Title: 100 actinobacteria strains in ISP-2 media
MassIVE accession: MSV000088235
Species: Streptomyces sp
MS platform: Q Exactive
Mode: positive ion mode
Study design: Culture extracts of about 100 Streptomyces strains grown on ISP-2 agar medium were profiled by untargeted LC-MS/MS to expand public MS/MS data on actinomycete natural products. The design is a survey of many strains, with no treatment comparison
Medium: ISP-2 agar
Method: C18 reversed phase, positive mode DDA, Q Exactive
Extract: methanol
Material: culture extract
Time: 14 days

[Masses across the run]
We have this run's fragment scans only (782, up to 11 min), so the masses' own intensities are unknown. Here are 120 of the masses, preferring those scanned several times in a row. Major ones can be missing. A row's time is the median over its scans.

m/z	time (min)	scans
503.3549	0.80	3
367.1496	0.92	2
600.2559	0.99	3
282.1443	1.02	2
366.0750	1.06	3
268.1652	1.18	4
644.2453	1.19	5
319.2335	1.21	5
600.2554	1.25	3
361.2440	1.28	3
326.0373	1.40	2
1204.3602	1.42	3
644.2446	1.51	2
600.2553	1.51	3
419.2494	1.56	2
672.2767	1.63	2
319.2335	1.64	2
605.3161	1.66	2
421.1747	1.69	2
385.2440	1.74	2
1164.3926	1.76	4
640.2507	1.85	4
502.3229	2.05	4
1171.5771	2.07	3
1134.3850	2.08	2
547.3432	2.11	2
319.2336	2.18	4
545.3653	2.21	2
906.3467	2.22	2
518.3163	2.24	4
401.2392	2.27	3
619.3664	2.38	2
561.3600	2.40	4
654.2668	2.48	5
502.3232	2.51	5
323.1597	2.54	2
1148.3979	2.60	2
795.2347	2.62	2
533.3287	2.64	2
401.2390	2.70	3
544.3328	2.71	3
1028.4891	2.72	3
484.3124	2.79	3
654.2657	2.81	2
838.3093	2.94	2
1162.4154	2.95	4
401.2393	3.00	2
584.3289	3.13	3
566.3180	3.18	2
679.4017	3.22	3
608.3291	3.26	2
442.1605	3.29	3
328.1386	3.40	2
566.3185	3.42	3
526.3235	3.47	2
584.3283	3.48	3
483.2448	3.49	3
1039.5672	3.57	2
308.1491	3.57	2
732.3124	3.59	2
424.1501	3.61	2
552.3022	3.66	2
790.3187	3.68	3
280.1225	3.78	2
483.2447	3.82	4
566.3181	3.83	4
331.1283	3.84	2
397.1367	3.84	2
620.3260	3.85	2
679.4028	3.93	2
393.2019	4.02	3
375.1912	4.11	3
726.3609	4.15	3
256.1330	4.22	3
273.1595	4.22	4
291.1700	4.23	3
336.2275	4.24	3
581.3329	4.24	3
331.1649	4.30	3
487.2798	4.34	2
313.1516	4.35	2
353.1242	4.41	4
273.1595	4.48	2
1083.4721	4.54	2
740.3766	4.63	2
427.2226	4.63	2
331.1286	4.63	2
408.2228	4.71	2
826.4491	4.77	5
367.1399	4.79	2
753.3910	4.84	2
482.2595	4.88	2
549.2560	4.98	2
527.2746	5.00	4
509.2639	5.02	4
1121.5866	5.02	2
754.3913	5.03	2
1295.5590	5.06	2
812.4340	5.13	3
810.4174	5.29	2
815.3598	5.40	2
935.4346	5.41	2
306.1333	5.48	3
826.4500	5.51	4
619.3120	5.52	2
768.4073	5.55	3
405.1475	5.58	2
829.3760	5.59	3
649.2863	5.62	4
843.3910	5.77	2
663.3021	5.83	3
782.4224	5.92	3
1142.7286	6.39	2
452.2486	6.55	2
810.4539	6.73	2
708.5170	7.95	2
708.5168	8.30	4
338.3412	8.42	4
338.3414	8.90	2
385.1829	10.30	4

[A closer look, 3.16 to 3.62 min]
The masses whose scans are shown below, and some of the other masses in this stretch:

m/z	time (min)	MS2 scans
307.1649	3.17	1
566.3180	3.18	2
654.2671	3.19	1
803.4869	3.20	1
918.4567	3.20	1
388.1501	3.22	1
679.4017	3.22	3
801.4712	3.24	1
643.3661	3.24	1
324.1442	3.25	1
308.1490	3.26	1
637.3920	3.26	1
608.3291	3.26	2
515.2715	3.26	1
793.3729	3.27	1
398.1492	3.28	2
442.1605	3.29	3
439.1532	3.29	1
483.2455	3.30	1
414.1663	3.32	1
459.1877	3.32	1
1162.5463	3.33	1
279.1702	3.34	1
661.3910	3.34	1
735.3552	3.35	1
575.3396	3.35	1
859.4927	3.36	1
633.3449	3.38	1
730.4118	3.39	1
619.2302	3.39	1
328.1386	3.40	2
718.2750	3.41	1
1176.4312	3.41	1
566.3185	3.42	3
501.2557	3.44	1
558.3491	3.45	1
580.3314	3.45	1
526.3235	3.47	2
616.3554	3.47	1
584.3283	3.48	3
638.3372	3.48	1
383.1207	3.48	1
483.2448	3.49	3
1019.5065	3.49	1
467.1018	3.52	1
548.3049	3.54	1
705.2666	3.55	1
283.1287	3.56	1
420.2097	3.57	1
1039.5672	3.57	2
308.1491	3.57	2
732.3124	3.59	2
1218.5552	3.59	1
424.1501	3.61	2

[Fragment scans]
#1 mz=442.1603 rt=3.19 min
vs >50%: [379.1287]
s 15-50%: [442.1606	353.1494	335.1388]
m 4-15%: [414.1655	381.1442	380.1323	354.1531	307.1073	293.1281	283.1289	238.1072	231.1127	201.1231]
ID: C22H24N3O7+; most likely C22H23N3O7 as [M+H]+. No structure assigned.
Peak formulas, by exact mass:
- 442.1606 = C22H24N3O7+ precursor
- 414.1655 = C21H24N3O6+ (loss of CO)
- 381.1442 = C21H21N2O5+ (loss of CH3NO2)
- 379.1287 = C21H19N2O5+ (loss of CH5NO2)
- 353.1494 = C20H21N2O4+ (loss of C2H3NO3)
- 335.1388 = C20H19N2O3+
- 307.1073 = C18H15N2O3+
- 293.1281 = C18H17N2O2+
- 283.1289 = C13H19N2O5+
- 238.1072 = C12H16NO4+
- 231.1127 = C13H15N2O2+

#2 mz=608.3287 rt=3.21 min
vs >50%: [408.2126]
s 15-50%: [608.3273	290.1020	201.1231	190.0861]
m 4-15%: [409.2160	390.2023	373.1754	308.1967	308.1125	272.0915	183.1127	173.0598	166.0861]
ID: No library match. No formula scored well. Fragments with one fitting formula: 166.0861 C9H12NO2+.

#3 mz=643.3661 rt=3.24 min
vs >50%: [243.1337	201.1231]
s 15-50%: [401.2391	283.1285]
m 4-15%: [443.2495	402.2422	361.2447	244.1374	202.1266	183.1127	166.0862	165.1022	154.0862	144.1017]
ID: Best formula C29H50N6O10 as [M+H]+; not identified further.
Peak formulas, by exact mass:
- 443.2495 = C20H35N4O7+
- 401.2391 = C18H33N4O6+
- 361.2447 = C16H33N4O5+
- 283.1285 = C13H19N2O5+
- 243.1337 = C11H19N2O4+
- 183.1127 = C9H15N2O2+
- 166.0862 = C9H12NO2+
- 165.1022 = C9H13N2O+
- 154.0862 = C8H12NO2+
- 144.1017 = C7H14NO2+

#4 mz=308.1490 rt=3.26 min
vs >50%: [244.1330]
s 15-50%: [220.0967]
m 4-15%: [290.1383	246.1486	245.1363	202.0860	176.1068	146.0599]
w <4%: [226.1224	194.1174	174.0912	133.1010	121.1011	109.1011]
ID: C16H22NO5+; most likely C16H21NO5 as [M+H]+. No structure assigned.
Peak formulas, by exact mass:
- 290.1383 = C16H20NO4+ (loss of H2O)
- 246.1486 = C15H20NO2+ (loss of CH2O3)
- 244.1330 = C15H18NO2+ (loss of CH2O2 + H2O)
- 220.0967 = C12H14NO3+ (loss of C4H8O2)
- 202.0860 = C12H12NO2+
- 176.1068 = C11H14NO+
- 146.0599 = C9H8NO+

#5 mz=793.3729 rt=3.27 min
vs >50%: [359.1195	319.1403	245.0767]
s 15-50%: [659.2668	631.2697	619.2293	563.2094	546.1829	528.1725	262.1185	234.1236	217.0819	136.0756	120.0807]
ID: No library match. No formula scored well. Fragments with one fitting formula: 136.0756 C8H10NO+, 120.0807 C8H10N+. Commonly read as 136.0756 (tyrosine immonium), 120.0807 (phenylalanine immonium), though other structures fit.

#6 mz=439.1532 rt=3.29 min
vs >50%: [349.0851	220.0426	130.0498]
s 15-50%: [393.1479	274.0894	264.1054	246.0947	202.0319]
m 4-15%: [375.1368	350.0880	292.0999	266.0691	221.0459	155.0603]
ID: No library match. Tentative formulas, best first: C20H27N2O7S+ 0.82. Top candidate: [M+H]+ of C20H26N2O7S. If C20H27N2O7S+: assigned product ions: 393.1479 C19H25N2O5S+, 375.1368 C19H23N2O4S+, 349.0851 C16H17N2O5S+, 292.0999 C15H18NO3S+, 274.0894 C15H16NO2S+, 266.0691 C9H16NO6S+, 264.1054 C14H18NO2S+, 246.0947 C14H16NOS+, 220.0426 C11H10NO2S+, 202.0319 C11H8NOS+, 155.0603 C10H7N2+, 130.0498 C5H8NO3+. Losses from the precursor: CH2O2 to 393.1479.

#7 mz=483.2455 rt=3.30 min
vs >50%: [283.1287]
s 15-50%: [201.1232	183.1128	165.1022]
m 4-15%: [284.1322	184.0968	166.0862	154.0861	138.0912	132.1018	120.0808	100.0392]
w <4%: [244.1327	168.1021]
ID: Ion formula probably C22H35N4O8+.
Peak formulas, by exact mass:
- 283.1287 = C13H19N2O5+
- 184.0968 = C9H14NO3+
- 183.1128 = C9H15N2O2+
- 166.0862 = C9H12NO2+
- 165.1022 = C9H13N2O+
- 154.0861 = C8H12NO2+
- 138.0912 = C8H12NO+
- 132.1018 = C6H14NO2+
- 120.0808 = C8H10N+
- 100.0392 = C4H6NO2+

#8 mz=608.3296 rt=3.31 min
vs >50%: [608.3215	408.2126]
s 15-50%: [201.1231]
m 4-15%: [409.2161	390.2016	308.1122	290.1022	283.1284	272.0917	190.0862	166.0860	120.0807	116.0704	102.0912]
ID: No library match. No formula scored well. Fragments with one fitting formula: 120.0807 C8H10N+, 116.0704 C5H10NO2+, 102.0912 C5H12NO+.

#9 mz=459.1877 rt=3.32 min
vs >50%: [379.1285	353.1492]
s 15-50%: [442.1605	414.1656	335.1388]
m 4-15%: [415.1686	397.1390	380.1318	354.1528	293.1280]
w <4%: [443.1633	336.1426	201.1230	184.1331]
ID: Elutes with scan 1, and the two masses fit one molecule, C22H23N3O7, as [M+H]+ there and [M+NH4]+ here. Without that clue: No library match. Tentative formulas, best first: C22H27N4O7+ 0.36. Losses from the precursor: NH3 to 442.1605, CH3NO to 414.1656.

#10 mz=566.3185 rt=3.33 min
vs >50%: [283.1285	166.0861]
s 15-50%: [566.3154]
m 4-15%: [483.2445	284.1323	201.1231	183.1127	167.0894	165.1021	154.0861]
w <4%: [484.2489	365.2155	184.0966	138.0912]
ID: Ion formula probably C27H44N5O8+. This ion alone may not settle the call.
Peak formulas, by exact mass:
- 566.3154 = C27H44N5O8+ precursor
- 483.2445 = C22H35N4O8+ (loss of C5H9N)
- 283.1285 = C13H19N2O5+
- 183.1127 = C9H15N2O2+
- 166.0861 = C9H12NO2+
- 165.1021 = C9H13N2O+
- 154.0861 = C8H12NO2+

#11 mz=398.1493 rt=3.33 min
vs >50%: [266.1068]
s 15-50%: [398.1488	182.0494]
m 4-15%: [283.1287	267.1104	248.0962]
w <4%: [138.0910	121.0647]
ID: [M+H]+ of C16H23N5O5S; best candidate, uncertain: 2-Methylthioribosyl-trans-zeatin, CSc1nc(NCC=C(C)CO)c2ncn(C3OC(CO)C(O)C3O)c2n1.
Candidates for C16H23N5O5S [M+H]+, with the chance of each:
- 2-Methylthioribosyl-trans-zeatin, CSc1nc(NCC=C(C)CO)c2ncn(C3OC(CO)C(O)C3O)c2n1 (68%)
- something else (32%)
Peak formulas, by exact mass:
- 398.1488 = C16H24N5O5S+ precursor
- 283.1287 = C13H19N2O5+
- 266.1068 = C11H16N5OS+
- 248.0962 = C11H14N5S+
- 182.0494 = C6H8N5S+

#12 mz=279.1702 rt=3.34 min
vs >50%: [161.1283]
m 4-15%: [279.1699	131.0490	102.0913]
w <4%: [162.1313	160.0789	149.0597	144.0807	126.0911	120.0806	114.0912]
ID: C15H23N2O3+; most likely C15H22N2O3 as [M+H]+. No structure assigned.
Candidates for C15H22N2O3 [M+H]+, with the chance of each:
- N-(5-acetamidopentyl)-N-hydroxy-2-phenylacetamide, CC(=O)NCCCCCN(O)C(=O)Cc1ccccc1 (10%)
- something else (90%)
Peak formulas, by exact mass:
- 279.1699 = C15H23N2O3+ precursor
- 161.1283 = C7H17N2O2+
- 131.0490 = C9H7O+
- 102.0913 = C5H12NO+

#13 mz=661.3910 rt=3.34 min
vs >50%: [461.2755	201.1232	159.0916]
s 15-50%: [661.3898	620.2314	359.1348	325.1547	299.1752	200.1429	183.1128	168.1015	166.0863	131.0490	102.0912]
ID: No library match. Tentative formulas, best first: C33H53N6O8+ 0.30. Fragments with one fitting formula: 166.0863 C9H12NO2+, 159.0916 C10H11N2+, 102.0912 C5H12NO+. Commonly read as 159.0916 (tryptophan immonium), though other structures fit.

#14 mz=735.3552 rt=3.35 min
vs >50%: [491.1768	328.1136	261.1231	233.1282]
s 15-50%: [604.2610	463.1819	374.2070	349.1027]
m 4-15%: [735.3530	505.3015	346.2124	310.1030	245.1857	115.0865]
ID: C34H51N6O12+; most likely C34H50N6O12 as [M+H]+. No structure assigned. Class: Polypeptides.
Peak formulas, by exact mass:
- 735.3530 = C34H51N6O12+ precursor
- 604.2610 = C28H38N5O10+
- 491.1768 = C22H27N4O9+
- 374.2070 = C20H28N3O4+
- 349.1027 = C16H17N2O7+
- 346.2124 = C19H28N3O3+
- 328.1136 = C13H18N3O7+
- 310.1030 = C13H16N3O6+
- 261.1231 = C14H17N2O3+
- 245.1857 = C12H25N2O3+
- 233.1282 = C13H17N2O2+
- 115.0865 = C5H11N2O+

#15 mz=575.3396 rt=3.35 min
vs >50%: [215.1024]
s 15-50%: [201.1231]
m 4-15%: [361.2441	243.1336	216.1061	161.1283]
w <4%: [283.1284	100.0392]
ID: C25H47N6O9+; most likely C25H46N6O9 as [M+H]+. No structure assigned.
Peak formulas, by exact mass:
- 361.2441 = C16H33N4O5+
- 243.1336 = C11H19N2O4+
- 215.1024 = C9H15N2O4+
- 161.1283 = C7H17N2O2+

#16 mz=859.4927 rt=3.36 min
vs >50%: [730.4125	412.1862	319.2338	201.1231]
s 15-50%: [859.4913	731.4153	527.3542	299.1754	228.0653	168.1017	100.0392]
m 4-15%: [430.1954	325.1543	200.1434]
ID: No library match. No formula scored well. Fragments with one fitting formula: 168.1017 C9H14NO2+, 100.0392 C4H6NO2+.

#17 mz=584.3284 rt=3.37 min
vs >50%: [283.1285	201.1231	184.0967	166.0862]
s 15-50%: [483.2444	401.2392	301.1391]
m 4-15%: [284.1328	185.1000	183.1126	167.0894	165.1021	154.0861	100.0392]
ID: C27H46N5O9+; most likely C27H45N5O9 as [M+H]+. No structure assigned.
Peak formulas, by exact mass:
- 483.2444 = C22H35N4O8+
- 401.2392 = C18H33N4O6+
- 301.1391 = C13H21N2O6+
- 283.1285 = C13H19N2O5+
- 184.0967 = C9H14NO3+
- 183.1126 = C9H15N2O2+
- 166.0862 = C9H12NO2+
- 165.1021 = C9H13N2O+
- 154.0861 = C8H12NO2+
- 100.0392 = C4H6NO2+

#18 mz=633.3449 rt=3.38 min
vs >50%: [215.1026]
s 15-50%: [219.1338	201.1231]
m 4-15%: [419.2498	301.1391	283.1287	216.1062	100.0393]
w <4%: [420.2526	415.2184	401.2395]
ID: C27H49N6O11+; most likely C27H48N6O11 as [M+H]+. No structure assigned. Class: Fatty Acyls.
Candidates for C27H48N6O11 [M+H]+, with the chance of each:
- O=C(O)CCC(=O)NCCCCCN(O)C(=O)CCC(=O)NCCCCCN(O)C(=O)CCC(=O)NCCCCC[N+](=O)[O-] (in silico) (14%)
- CC(=O)N(O)CCCNC(=O)CCC(=O)N(O)CCCCCNC(=O)CCC(=O)N(O)CCCCCNC(=O)CCC(=O)O (in silico) (3%)
- something else (83%)
Peak formulas, by exact mass:
- 419.2498 = C18H35N4O7+
- 301.1391 = C13H21N2O6+
- 283.1287 = C13H19N2O5+
- 219.1338 = C9H19N2O4+
- 215.1026 = C9H15N2O4+
- 100.0393 = C4H6NO2+

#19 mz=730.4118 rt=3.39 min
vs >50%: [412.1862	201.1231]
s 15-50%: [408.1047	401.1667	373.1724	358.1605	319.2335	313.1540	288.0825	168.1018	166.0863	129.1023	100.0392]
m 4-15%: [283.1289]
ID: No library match. No formula scored well. Fragments with one fitting formula: 168.1018 C9H14NO2+, 166.0863 C9H12NO2+, 129.1023 C6H13N2O+, 100.0392 C4H6NO2+.

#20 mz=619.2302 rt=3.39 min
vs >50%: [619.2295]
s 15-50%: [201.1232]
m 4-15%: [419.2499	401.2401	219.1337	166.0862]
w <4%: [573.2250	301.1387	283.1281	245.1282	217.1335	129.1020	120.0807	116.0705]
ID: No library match. Tentative formulas, best first: C21H39N4O17+ 0.32. Losses from the precursor: CH2O2 to 573.2250. Fragments with one fitting formula: 166.0862 C9H12NO2+, 129.1020 C6H13N2O+, 120.0807 C8H10N+, 116.0705 C5H10NO2+. Commonly read as 120.0807 (phenylalanine immonium), though other structures fit.

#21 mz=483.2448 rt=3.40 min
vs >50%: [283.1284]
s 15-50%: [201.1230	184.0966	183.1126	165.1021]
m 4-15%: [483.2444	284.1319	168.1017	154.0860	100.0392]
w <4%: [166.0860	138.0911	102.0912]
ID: Ion formula probably C22H35N4O8+.
Peak formulas, by exact mass:
- 483.2444 = C22H35N4O8+ precursor
- 283.1284 = C13H19N2O5+
- 184.0966 = C9H14NO3+
- 183.1126 = C9H15N2O2+
- 168.1017 = C9H14NO2+
- 165.1021 = C9H13N2O+
- 154.0860 = C8H12NO2+
- 100.0392 = C4H6NO2+

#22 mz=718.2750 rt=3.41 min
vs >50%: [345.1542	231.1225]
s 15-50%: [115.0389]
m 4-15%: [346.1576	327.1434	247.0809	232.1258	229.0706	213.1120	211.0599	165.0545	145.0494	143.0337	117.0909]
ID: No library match. No formula scored well. Fragments with one fitting formula: 145.0494 C6H9O4+, 143.0337 C6H7O4+, 117.0909 C6H13O2+, 115.0389 C5H7O3+.

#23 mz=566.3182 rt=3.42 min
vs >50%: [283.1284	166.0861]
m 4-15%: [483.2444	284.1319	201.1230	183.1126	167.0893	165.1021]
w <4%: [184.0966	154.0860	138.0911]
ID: Ion formula probably C27H44N5O8+. This ion alone may not settle the call.
Peak formulas, by exact mass:
- 483.2444 = C22H35N4O8+ (loss of C5H9N)
- 283.1284 = C13H19N2O5+
- 183.1126 = C9H15N2O2+
- 166.0861 = C9H12NO2+
- 165.1021 = C9H13N2O+

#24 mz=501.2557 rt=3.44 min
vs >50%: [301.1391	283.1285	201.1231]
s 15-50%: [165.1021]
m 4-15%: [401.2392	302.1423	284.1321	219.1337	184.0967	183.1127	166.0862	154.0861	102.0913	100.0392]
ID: C22H37N4O9+; most likely C22H36N4O9 as [M+H]+. No structure assigned.
Candidates for C22H36N4O9 [M+H]+, with the chance of each:
- O=C1CCC(=O)OC(=O)CCC(=O)N(O)CCCCCNC(=O)CCC(=O)N(O)CCCCCN1 (in silico) (16%)
- something else (84%)
Peak formulas, by exact mass:
- 401.2392 = C18H33N4O6+
- 301.1391 = C13H21N2O6+
- 283.1285 = C13H19N2O5+
- 219.1337 = C9H19N2O4+
- 184.0967 = C9H14NO3+
- 183.1127 = C9H15N2O2+
- 166.0862 = C9H12NO2+
- 165.1021 = C9H13N2O+
- 154.0861 = C8H12NO2+
- 102.0913 = C5H12NO+
- 100.0392 = C4H6NO2+

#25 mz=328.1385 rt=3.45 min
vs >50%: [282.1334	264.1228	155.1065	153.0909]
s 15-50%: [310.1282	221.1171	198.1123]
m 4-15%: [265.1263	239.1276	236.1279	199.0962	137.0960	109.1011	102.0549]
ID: C15H22NO7+; most likely C15H21NO7 as [M+H]+. No structure assigned. Class: Carboxylic acids and derivatives.
Candidates for C15H21NO7 [M+H]+, with the chance of each:
- CC12CCC(C(=O)NC(CCC(=O)O)C(=O)O)(OC1=O)C2(C)C (in silico) (12%)
- something else (88%)
Peak formulas, by exact mass:
- 310.1282 = C15H20NO6+ (loss of H2O)
- 282.1334 = C14H20NO5+ (loss of CH2O2)
- 264.1228 = C14H18NO4+ (loss of CH2O2 + H2O)
- 239.1276 = C13H19O4+ (loss of C2H3NO3)
- 236.1279 = C13H18NO3+ (loss of C2H4O4)
- 221.1171 = C13H17O3+
- 199.0962 = C10H15O4+
- 198.1123 = C10H16NO3+
- 155.1065 = C9H15O2+
- 153.0909 = C9H13O2+
- 137.0960 = C9H13O+
- 109.1011 = C8H13+
- 102.0549 = C4H8NO2+

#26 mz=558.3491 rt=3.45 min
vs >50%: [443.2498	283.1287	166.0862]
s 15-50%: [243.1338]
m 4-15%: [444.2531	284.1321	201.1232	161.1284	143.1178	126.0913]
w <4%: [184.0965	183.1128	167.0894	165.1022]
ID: C26H48N5O8+; most likely C26H47N5O8 as [M+H]+. No structure assigned. A better scan would help confirm this.
Peak formulas, by exact mass:
- 443.2498 = C20H35N4O7+
- 283.1287 = C13H19N2O5+
- 243.1338 = C11H19N2O4+
- 166.0862 = C9H12NO2+
- 161.1284 = C7H17N2O2+
- 143.1178 = C7H15N2O+
- 126.0913 = C7H12NO+

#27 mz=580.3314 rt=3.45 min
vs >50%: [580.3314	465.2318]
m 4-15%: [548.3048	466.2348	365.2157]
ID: Elutes with scan 26, and the two masses fit one molecule, C26H47N5O8, as [M+H]+ there and [M+Na]+ here. So this ion is probably C26H47N5NaO8+.
Peak formulas, by exact mass:
- 580.3314 = C26H47N5NaO8+ precursor
- 548.3048 = C25H43N5NaO7+ (loss of CH4O)
- 465.2318 = C20H34N4NaO7+

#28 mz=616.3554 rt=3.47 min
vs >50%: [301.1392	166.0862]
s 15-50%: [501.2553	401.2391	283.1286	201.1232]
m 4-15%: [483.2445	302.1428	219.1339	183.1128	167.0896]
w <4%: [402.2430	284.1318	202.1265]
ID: C28H50N5O10+; most likely C28H49N5O10 as [M+H]+. No structure assigned.
Peak formulas, by exact mass:
- 501.2553 = C22H37N4O9+
- 483.2445 = C22H35N4O8+
- 401.2391 = C18H33N4O6+
- 301.1392 = C13H21N2O6+
- 283.1286 = C13H19N2O5+
- 219.1339 = C9H19N2O4+
- 183.1128 = C9H15N2O2+
- 166.0862 = C9H12NO2+

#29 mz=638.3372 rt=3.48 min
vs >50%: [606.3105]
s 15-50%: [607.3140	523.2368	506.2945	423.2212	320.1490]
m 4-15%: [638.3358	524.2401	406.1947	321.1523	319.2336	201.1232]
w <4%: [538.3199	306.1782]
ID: Comes out with scan 28, and the two masses fit one molecule, C28H49N5O10, as [M+H]+ there and [M+Na]+ here. The ion is then C28H49N5NaO10+.
Peak formulas, by exact mass:
- 638.3358 = C28H49N5NaO10+ precursor
- 606.3105 = C27H45N5NaO9+ (loss of CH4O)
- 523.2368 = C22H36N4NaO9+
- 506.2945 = C23H41N5NaO6+
- 406.1947 = C18H29N3NaO6+
- 320.1490 = C17H22NO5+
- 319.2336 = C14H31N4O4+

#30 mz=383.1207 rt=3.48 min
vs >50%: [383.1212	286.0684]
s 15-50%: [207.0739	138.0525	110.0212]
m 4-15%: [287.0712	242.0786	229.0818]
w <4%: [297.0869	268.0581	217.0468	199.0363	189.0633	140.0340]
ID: Ion formula probably C18H20N2NaO6+. This ion alone may not settle the call.
Peak formulas, by exact mass:
- 383.1212 = C18H20N2NaO6+ precursor
- 297.0869 = C16H13N2O4+
- 286.0684 = C13H13NNaO5+ (loss of C5H7NO)
- 268.0581 = C13H11NNaO4+
- 242.0786 = C12H13NNaO3+
- 229.0818 = C9H13N2O5+
- 217.0468 = C10H10NaO4+
- 207.0739 = C8H12N2NaO3+
- 199.0363 = C10H8NaO3+
- 189.0633 = C8H10N2NaO2+
- 140.0340 = C6H6NO3+
- 138.0525 = C5H9NNaO2+
- 110.0212 = C3H5NNaO2+

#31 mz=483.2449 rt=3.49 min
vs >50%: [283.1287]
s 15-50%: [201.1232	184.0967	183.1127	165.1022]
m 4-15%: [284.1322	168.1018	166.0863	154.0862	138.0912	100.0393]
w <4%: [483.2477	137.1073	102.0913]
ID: Elutes with scan 24, and the two masses fit one molecule, C22H36N4O9, as [M+H]+ there and [M+H-H2O]+ here. That would make the ion C22H35N4O8+.
Peak formulas, by exact mass:
- 483.2477 = C22H35N4O8+ precursor
- 283.1287 = C13H19N2O5+
- 184.0967 = C9H14NO3+
- 183.1127 = C9H15N2O2+
- 168.1018 = C9H14NO2+
- 166.0863 = C9H12NO2+
- 165.1022 = C9H13N2O+
- 154.0862 = C8H12NO2+
- 138.0912 = C8H12NO+
- 100.0393 = C4H6NO2+

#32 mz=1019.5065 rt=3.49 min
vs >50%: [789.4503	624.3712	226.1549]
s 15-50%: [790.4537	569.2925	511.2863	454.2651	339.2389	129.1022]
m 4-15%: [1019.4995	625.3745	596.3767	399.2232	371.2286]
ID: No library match. No formula scored well. Fragments with one fitting formula: 129.1022 C6H13N2O+.

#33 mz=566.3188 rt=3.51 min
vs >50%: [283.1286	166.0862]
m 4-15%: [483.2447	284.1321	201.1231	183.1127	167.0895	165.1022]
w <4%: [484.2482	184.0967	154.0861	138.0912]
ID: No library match. Tentative formulas, best first: C27H44N5O8+ 0.14. Fragments with one fitting formula: 166.0862 C9H12NO2+, 165.1022 C9H13N2O+.

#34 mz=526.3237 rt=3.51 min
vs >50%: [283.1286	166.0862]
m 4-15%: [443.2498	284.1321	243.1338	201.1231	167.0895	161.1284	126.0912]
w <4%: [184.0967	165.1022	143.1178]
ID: C25H44N5O7+; most likely C25H43N5O7 as [M+H]+. No structure assigned.
Peak formulas, by exact mass:
- 443.2498 = C20H35N4O7+ (loss of C5H9N)
- 283.1286 = C13H19N2O5+
- 243.1338 = C11H19N2O4+
- 166.0862 = C9H12NO2+
- 161.1284 = C7H17N2O2+
- 126.0912 = C7H12NO+

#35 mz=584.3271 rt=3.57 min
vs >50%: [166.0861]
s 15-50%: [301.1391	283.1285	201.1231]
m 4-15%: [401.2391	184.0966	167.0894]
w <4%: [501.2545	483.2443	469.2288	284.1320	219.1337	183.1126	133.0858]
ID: The ion is C27H46N5O9+.
Peak formulas, by exact mass:
- 401.2391 = C18H33N4O6+
- 301.1391 = C13H21N2O6+
- 283.1285 = C13H19N2O5+
- 184.0966 = C9H14NO3+
- 166.0861 = C9H12NO2+

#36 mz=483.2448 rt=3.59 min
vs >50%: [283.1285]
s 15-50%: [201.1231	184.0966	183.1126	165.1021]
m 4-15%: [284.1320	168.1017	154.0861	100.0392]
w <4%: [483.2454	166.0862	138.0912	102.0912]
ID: Elutes with scan 24, and together they fit one molecule, C22H36N4O9, as [M+H]+ there and [M+H-H2O]+ here. So this ion is probably C22H35N4O8+.
Peak formulas, by exact mass:
- 483.2454 = C22H35N4O8+ precursor
- 283.1285 = C13H19N2O5+
- 184.0966 = C9H14NO3+
- 183.1126 = C9H15N2O2+
- 168.1017 = C9H14NO2+
- 165.1021 = C9H13N2O+
- 154.0861 = C8H12NO2+
- 100.0392 = C4H6NO2+

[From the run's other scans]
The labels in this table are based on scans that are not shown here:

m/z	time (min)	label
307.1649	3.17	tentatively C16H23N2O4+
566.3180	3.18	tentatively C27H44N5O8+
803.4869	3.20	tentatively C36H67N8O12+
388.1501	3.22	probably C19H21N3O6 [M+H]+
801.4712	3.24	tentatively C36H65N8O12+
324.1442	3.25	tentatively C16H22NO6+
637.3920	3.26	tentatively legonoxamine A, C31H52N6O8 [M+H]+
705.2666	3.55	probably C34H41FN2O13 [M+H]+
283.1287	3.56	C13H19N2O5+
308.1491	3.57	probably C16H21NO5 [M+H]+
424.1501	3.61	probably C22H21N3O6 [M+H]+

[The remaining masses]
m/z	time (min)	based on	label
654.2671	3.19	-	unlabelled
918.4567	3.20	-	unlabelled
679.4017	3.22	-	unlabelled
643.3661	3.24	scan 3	probably C29H50N6O10 [M+H]+
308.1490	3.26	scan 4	probably C16H21NO5 [M+H]+
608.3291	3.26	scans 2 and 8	unlabelled
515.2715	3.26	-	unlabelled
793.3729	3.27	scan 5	unlabelled
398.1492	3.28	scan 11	tentatively 2-Methylthioribosyl-trans-zeatin, C16H23N5O5S [M+H]+
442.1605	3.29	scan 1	probably C22H23N3O7 [M+H]+
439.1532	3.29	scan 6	unlabelled
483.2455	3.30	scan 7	tentatively C22H35N4O8+
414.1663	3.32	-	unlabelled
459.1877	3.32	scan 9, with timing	probably [M+NH4]+ of the molecule that gives 442.1605 (C22H23N3O7)
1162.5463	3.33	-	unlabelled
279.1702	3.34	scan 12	probably C15H22N2O3 [M+H]+
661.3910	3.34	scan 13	unlabelled
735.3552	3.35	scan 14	probably C34H50N6O12 [M+H]+
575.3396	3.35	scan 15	probably C25H46N6O9 [M+H]+
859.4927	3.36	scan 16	unlabelled
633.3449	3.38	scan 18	probably C27H48N6O11 [M+H]+
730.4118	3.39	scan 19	unlabelled
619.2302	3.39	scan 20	unlabelled
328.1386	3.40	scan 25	probably C15H21NO7 [M+H]+
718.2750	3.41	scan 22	unlabelled
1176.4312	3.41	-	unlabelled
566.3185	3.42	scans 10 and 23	tentatively C27H44N5O8+
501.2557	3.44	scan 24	probably C22H36N4O9 [M+H]+
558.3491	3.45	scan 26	probably C26H47N5O8 [M+H]+
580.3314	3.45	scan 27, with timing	probably [M+Na]+ of the molecule that gives 558.3491 (C26H47N5O8)
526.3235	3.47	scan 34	probably C25H43N5O7 [M+H]+
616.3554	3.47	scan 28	probably C28H49N5O10 [M+H]+
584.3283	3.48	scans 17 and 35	probably C27H45N5O9 [M+H]+
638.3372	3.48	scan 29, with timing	probably [M+Na]+ of the molecule that gives 616.3554 (C28H49N5O10)
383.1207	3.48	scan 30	tentatively C18H20N2NaO6+
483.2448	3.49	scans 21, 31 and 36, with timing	probably [M+H-H2O]+ of the molecule that gives 501.2557 (C22H36N4O9)
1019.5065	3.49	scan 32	unlabelled
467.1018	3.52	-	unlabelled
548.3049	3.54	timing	probably [M+Na]+ of the molecule that gives 526.3235 (C25H43N5O7)
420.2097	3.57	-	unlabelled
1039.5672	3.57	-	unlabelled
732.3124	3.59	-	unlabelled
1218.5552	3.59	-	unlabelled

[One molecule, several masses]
- At 3.29 min, 2 masses probably come from one molecule, C22H23N3O7: 442.1605 [M+H]+ and 459.1877 [M+NH4]+.
- At 3.44 min, 2 masses probably come from one molecule, C22H36N4O9: 501.2557 [M+H]+ and 483.2448 [M+H-H2O]+.
- At 3.45 min, 2 masses probably come from one molecule, C26H47N5O8: 558.3491 [M+H]+ and 580.3314 [M+Na]+.
- At 3.47 min, 2 masses probably come from one molecule, C25H43N5O7: 526.3235 [M+H]+ and 548.3049 [M+Na]+.
- At 3.47 min, 2 masses probably come from one molecule, C28H49N5O10: 616.3554 [M+H]+ and 638.3372 [M+Na]+.